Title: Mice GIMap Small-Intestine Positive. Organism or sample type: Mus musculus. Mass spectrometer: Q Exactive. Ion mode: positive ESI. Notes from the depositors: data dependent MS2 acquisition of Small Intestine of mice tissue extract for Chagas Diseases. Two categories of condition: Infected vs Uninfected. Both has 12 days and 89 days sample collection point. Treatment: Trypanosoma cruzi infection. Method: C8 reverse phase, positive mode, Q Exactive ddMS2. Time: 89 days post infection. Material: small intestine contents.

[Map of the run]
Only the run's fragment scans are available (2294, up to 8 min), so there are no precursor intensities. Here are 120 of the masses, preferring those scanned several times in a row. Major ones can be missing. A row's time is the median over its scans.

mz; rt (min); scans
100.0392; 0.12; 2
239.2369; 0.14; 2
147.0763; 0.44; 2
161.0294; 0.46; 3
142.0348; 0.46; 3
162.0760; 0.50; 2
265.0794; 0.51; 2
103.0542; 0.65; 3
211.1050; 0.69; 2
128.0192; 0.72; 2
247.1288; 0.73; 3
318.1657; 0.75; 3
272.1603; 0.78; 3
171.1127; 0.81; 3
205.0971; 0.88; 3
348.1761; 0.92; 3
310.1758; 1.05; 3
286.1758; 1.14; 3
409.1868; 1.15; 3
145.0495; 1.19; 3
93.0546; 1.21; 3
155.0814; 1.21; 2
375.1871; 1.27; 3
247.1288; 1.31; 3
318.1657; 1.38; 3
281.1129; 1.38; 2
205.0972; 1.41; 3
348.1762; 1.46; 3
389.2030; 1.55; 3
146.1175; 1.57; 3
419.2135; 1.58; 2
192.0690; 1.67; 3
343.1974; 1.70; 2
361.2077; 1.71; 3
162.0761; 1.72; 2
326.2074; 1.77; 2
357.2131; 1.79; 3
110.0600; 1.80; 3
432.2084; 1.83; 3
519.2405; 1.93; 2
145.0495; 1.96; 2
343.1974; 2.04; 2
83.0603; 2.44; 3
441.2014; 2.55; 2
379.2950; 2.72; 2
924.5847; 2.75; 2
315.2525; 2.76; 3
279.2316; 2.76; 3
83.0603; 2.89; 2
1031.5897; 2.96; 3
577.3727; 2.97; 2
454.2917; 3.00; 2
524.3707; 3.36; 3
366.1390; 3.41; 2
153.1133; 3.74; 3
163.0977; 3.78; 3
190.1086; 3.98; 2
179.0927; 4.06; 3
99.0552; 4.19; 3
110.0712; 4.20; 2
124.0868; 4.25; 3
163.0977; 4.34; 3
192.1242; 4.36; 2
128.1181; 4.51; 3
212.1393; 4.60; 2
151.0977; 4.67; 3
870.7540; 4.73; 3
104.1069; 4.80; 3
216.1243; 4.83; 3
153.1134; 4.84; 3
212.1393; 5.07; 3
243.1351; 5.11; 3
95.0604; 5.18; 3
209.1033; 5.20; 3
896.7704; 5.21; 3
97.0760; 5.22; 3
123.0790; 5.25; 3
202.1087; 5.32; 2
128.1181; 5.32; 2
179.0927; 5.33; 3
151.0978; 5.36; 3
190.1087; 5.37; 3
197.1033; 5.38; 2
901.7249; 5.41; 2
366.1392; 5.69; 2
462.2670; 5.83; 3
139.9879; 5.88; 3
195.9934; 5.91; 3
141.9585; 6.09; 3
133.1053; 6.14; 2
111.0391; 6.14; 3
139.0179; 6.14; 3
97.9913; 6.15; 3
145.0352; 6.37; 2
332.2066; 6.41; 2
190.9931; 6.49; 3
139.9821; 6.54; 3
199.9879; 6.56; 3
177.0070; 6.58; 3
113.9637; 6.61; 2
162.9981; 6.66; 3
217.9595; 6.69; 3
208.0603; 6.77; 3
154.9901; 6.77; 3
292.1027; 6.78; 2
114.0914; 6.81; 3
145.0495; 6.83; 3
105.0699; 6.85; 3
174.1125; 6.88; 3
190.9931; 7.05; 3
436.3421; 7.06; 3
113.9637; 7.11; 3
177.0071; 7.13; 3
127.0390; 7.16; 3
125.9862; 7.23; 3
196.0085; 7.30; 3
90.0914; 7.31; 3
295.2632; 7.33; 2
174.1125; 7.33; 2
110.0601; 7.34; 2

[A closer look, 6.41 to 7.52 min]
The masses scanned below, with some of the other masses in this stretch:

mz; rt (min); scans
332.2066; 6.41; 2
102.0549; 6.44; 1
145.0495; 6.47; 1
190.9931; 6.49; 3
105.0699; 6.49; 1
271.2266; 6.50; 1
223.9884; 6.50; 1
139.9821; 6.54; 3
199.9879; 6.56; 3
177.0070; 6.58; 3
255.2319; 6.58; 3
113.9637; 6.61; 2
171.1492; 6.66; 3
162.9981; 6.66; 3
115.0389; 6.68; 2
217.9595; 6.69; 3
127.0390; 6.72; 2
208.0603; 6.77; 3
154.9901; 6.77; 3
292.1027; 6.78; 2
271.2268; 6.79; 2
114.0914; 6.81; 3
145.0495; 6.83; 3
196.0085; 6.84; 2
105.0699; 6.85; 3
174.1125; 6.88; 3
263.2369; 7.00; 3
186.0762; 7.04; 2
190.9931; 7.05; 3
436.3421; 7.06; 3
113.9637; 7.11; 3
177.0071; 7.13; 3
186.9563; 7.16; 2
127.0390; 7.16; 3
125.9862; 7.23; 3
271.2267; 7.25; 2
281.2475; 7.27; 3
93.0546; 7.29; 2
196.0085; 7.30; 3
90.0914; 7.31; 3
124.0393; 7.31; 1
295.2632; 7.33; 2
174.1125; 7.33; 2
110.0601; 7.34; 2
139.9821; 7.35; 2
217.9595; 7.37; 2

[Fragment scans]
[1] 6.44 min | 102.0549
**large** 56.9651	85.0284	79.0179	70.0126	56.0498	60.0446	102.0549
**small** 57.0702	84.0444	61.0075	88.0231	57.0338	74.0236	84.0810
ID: Best ion formula, uncertain: C4H8NO2+. Possibly formed in the source. Some main peaks are unassigned, so the spectrum may be mixed.

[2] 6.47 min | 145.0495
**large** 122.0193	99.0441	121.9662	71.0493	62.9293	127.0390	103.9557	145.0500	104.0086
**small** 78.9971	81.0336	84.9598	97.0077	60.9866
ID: The ion is C6H9O4+. Some main peaks are unassigned, so the spectrum may be mixed.

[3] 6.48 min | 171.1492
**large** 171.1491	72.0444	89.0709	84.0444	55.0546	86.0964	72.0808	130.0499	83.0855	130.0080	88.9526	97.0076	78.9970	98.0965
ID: Likely formula C9H18N2O ([M+H]+, ion C9H19N2O+). Estimated probability 0.84.
Peak formulas, by exact mass:
- 55.0546 C4H7+
- 72.0444 C3H6NO+ loss of C6H13N
- 72.0808 C4H10N+ loss of C5H9NO
- 83.0855 C6H11+ loss of C3H8N2O
- 84.0444 C4H6NO+ loss of C5H13N
- 86.0964 C5H12N+ loss of C4H7NO
- 89.0709 C3H9N2O+ loss of C6H10
- 98.0965 C6H12N+ loss of C3H7NO
- 171.1491 C9H19N2O+ (precursor)
Possible structures for C9H18N2O [M+H]+ (probability):
- 3-Cyclohexyl-1,1-dimethylurea, CN(C)C(=O)NC1CCCCC1, p=0.30
- none of these, p=0.70

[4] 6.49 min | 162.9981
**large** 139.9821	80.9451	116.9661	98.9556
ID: Reads as inorganic or metal-containing ion. Estimated probability 0.80.

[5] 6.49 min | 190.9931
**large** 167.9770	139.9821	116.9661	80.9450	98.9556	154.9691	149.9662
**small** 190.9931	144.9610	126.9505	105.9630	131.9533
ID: Reads as inorganic or metal-containing ion. Estimated probability 0.80.

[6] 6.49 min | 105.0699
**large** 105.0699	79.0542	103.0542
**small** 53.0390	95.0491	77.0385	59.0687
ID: The ion is C8H9+. Estimated probability 1.00.
Peak formulas, by exact mass:
- 53.0390 C4H5+ loss of C4H4
- 77.0385 C6H5+ loss of C2H4
- 79.0542 C6H7+ loss of C2H2
- 105.0699 C8H9+ (precursor)

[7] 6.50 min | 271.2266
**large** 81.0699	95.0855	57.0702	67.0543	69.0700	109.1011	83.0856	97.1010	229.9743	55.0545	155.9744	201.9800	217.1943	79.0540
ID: Neutral losses: 3 H2O to 217.1943. Small ions: 109.1011 C8H13+, 97.1010 C7H13+, 95.0855 C7H11+, 83.0856 C6H11+, 81.0699 C6H9+, 69.0700 C5H9+, 67.0543 C5H7+, 57.0702 C4H9+, 55.0545 C4H7+. Formula: undetermined. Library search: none.

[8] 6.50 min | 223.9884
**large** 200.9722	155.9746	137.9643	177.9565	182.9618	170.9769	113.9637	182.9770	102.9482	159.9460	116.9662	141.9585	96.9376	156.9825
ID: Reads as inorganic or metal-containing ion. Estimated probability 0.65.

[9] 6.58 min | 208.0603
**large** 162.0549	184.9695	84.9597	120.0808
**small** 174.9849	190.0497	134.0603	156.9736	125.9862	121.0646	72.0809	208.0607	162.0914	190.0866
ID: Likely formula C10H9NO4 ([M+H]+, ion C10H10NO4+). Estimated probability 0.97.
Peak formulas, by exact mass:
- 120.0808 C8H10N+ loss of C2O4
- 134.0603 C8H8NO+ loss of C2H2O3
- 162.0549 C9H8NO2+ loss of CH2O2
- 190.0497 C10H8NO3+ loss of H2O
- 208.0607 C10H10NO4+ (precursor)
Possible structures for C10H9NO4 [M+H]+ (probability):
- 2-(6-hydroxy-2-oxo-1,3-dihydroindol-3-yl)acetic acid, O=C(O)CC1C(=O)Nc2cc(O)ccc21, p=0.15
- 2-(5-hydroxy-2-oxo-1,3-dihydroindol-3-yl)acetic acid, O=C(O)CC1C(=O)Nc2ccc(O)cc21 (in silico), p=0.07
- 2-(7-hydroxy-2-oxo-1,3-dihydroindol-3-yl)acetic acid, O=C(O)CC1C(=O)Nc2c(O)cccc21, p=0.04
- none of these, p=0.74

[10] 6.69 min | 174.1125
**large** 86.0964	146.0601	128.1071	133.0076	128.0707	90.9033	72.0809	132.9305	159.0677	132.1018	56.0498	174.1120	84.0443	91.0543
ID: Likely formula C8H15NO3 ([M+H]+, ion C8H16NO3+). Estimated probability 0.96. Class: Carboxylic acids and derivatives.
Peak formulas, by exact mass:
- 56.0498 C3H6N+
- 72.0809 C4H10N+
- 84.0443 C4H6NO+ loss of C4H10O2
- 86.0964 C5H12N+ loss of C3H4O3
- 91.0543 C7H7+
- 128.0707 C6H10NO2+ loss of C2H6O
- 128.1071 C7H14NO+ loss of CH2O2
- 132.1018 C6H14NO2+ loss of C2H2O
- 174.1120 C8H16NO3+ (precursor)
Possible structures for C8H15NO3 [M+H]+ (probability):
- N-acetyl-l-leucine, CC(=O)NC(CC(C)C)C(=O)O, p=0.42
- N-Acetyl-allo-isoleucine, CCC(C)C(NC(C)=O)C(=O)O, p=0.25
- N-acetyl-d-norleucine, CCCCC(NC(C)=O)C(=O)O, p=0.05
- none of these, p=0.28

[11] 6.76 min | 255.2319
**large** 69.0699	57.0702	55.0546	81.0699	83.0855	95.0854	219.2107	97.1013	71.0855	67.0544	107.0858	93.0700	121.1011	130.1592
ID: The ion is C16H31O2+. Estimated probability 1.00.
Peak formulas, by exact mass:
- 55.0546 C4H7+
- 57.0702 C4H9+
- 67.0544 C5H7+
- 69.0699 C5H9+
- 71.0855 C5H11+
- 81.0699 C6H9+
- 83.0855 C6H11+
- 93.0700 C7H9+
- 95.0854 C7H11+
- 97.1013 C7H13+
- 107.0858 C8H11+
- 121.1011 C9H13+
- 219.2107 C16H27+ loss of 2 H2O

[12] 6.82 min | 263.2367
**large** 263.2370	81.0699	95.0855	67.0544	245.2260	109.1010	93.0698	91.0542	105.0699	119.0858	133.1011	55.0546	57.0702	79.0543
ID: Putatively 2,4,6-Tri-tert-butylphenol (C18H30O, [M+H]+): CC(C)(C)c1cc(C(C)(C)C)c(O)c(C(C)(C)C)c1.
Peak formulas, by exact mass:
- 55.0546 C4H7+
- 57.0702 C4H9+
- 67.0544 C5H7+
- 79.0543 C6H7+
- 81.0699 C6H9+
- 91.0542 C7H7+
- 93.0698 C7H9+
- 95.0855 C7H11+
- 105.0699 C8H9+
- 109.1010 C8H13+
- 119.0858 C9H11+
- 133.1011 C10H13+
- 245.2260 C18H29+ loss of H2O
- 263.2370 C18H31O+ (precursor)

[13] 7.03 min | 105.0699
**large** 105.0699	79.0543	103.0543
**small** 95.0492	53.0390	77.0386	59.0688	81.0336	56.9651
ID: The ion is C8H9+. Estimated probability 1.00.
Peak formulas, by exact mass:
- 53.0390 C4H5+ loss of C4H4
- 77.0386 C6H5+ loss of C2H4
- 79.0543 C6H7+ loss of C2H2
- 105.0699 C8H9+ (precursor)

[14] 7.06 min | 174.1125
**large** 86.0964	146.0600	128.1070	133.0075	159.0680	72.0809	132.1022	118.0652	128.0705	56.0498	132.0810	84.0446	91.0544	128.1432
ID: Likely formula C8H15NO3 ([M+H]+, ion C8H16NO3+). Estimated probability 0.96. Class: Carboxylic acids and derivatives.
Peak formulas, by exact mass:
- 56.0498 C3H6N+
- 72.0809 C4H10N+
- 84.0446 C4H6NO+ loss of C4H10O2
- 86.0964 C5H12N+ loss of C3H4O3
- 91.0544 C7H7+
- 128.0705 C6H10NO2+ loss of C2H6O
- 128.1070 C7H14NO+ loss of CH2O2
- 132.1022 C6H14NO2+ loss of C2H2O
Possible structures for C8H15NO3 [M+H]+ (probability):
- N-acetyl-l-leucine, CC(=O)NC(CC(C)C)C(=O)O, p=0.42
- N-Acetyl-allo-isoleucine, CCC(C)C(NC(C)=O)C(=O)O, p=0.25
- N-acetyl-d-norleucine, CCCCC(NC(C)=O)C(=O)O, p=0.05
- none of these, p=0.28

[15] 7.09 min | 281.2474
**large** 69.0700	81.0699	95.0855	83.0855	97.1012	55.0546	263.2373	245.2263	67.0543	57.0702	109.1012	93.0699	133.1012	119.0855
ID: The ion is C18H33O2+. Estimated probability 1.00. Class: Fatty Acyls.
Peak formulas, by exact mass:
- 55.0546 C4H7+
- 57.0702 C4H9+
- 67.0543 C5H7+
- 69.0700 C5H9+
- 81.0699 C6H9+
- 83.0855 C6H11+
- 93.0699 C7H9+
- 95.0855 C7H11+
- 97.1012 C7H13+
- 109.1012 C8H13+
- 119.0855 C9H11+
- 133.1012 C10H13+
- 245.2263 C18H29+ loss of 2 H2O
- 263.2373 C18H31O+ loss of H2O

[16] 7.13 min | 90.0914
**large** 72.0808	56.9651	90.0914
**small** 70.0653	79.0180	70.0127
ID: Likely formula C4H11NO ([M+H]+, ion C4H12NO+). Estimated probability 1.00.
Peak formulas, by exact mass:
- 72.0808 C4H10N+ loss of H2O
- 90.0914 C4H12NO+ (precursor)
Possible structures for C4H11NO [M+H]+ (probability):
- Dimethylethanolamine, CN(C)CCO, p=0.50
- none of these, p=0.50

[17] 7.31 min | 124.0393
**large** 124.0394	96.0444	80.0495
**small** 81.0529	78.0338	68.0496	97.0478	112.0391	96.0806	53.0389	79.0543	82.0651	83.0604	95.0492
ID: C6H5NO2, seen as [M+H]+. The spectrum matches nicotinic acid, O=C(O)c1cccnc1 (MSI level 2). Alternative with the same formula: Isonicotinic acid (O=C(O)c1ccncc1). (Organoheterocyclic compounds / Pyridines and derivatives).
Peak formulas, by exact mass:
- 53.0389 C4H5+ loss of C2HNO2
- 68.0496 C4H6N+ loss of C2O2
- 78.0338 C5H4N+ loss of CH2O2
- 80.0495 C5H6N+ loss of CO2
- 96.0444 C5H6NO+ loss of CO
- 124.0394 C6H6NO2+ (precursor)

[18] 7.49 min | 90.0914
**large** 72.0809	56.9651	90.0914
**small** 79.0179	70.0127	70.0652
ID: Likely formula C4H11NO ([M+H]+, ion C4H12NO+). Estimated probability 1.00. Class: Organonitrogen compounds.
Peak formulas, by exact mass:
- 72.0809 C4H10N+ loss of H2O
- 90.0914 C4H12NO+ (precursor)
Possible structures for C4H11NO [M+H]+ (probability):
- Dimethylethanolamine, CN(C)CCO, p=0.50
- none of these, p=0.50

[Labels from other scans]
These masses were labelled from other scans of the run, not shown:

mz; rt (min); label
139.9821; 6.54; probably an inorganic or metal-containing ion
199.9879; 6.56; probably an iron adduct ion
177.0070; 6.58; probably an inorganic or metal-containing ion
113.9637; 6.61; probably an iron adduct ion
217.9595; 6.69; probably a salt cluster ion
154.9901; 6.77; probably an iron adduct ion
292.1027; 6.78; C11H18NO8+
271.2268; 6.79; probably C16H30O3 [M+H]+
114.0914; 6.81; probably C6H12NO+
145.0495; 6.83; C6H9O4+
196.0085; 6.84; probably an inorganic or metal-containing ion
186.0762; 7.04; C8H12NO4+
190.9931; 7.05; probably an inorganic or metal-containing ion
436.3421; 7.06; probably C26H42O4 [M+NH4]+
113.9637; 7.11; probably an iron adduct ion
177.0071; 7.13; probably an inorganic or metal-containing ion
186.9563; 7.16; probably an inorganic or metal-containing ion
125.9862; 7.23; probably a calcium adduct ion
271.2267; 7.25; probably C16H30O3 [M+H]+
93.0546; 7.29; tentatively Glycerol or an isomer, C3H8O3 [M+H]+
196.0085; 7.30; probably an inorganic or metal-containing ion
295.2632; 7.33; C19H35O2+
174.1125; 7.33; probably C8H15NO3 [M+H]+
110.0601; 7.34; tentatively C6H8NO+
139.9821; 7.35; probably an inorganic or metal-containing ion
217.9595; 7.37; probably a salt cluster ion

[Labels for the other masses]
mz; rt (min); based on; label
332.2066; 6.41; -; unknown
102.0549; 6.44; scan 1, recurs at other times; tentatively C4H8NO2+ (the spectrum may be mixed) (perhaps background, or a peak's tail)
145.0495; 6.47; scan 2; probably C6H9O4+ (the spectrum may be mixed)
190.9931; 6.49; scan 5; probably an inorganic or metal-containing ion
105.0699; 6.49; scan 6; C8H9+
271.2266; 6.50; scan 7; unknown
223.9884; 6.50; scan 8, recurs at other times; probably an inorganic or metal-containing ion (perhaps background, or a peak's tail)
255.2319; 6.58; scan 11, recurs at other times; C16H31O2+ (perhaps background, or a peak's tail)
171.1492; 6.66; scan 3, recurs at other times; probably C9H18N2O [M+H]+ (perhaps background, or a peak's tail)
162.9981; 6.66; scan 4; probably an inorganic or metal-containing ion
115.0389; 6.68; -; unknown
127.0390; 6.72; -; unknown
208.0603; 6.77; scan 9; probably C10H9NO4 [M+H]+
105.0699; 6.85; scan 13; C8H9+
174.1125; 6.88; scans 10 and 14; probably C8H15NO3 [M+H]+
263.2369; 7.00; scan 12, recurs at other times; putatively 2,4,6-Tri-tert-butylphenol, C18H30O [M+H]+, usually a lab contaminant (perhaps background, or a peak's tail)
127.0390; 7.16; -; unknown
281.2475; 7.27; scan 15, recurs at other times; C18H33O2+ (perhaps background, or a peak's tail)
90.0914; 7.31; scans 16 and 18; probably C4H11NO [M+H]+
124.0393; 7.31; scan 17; putatively nicotinic acid or an isomer, C6H5NO2 [M+H]+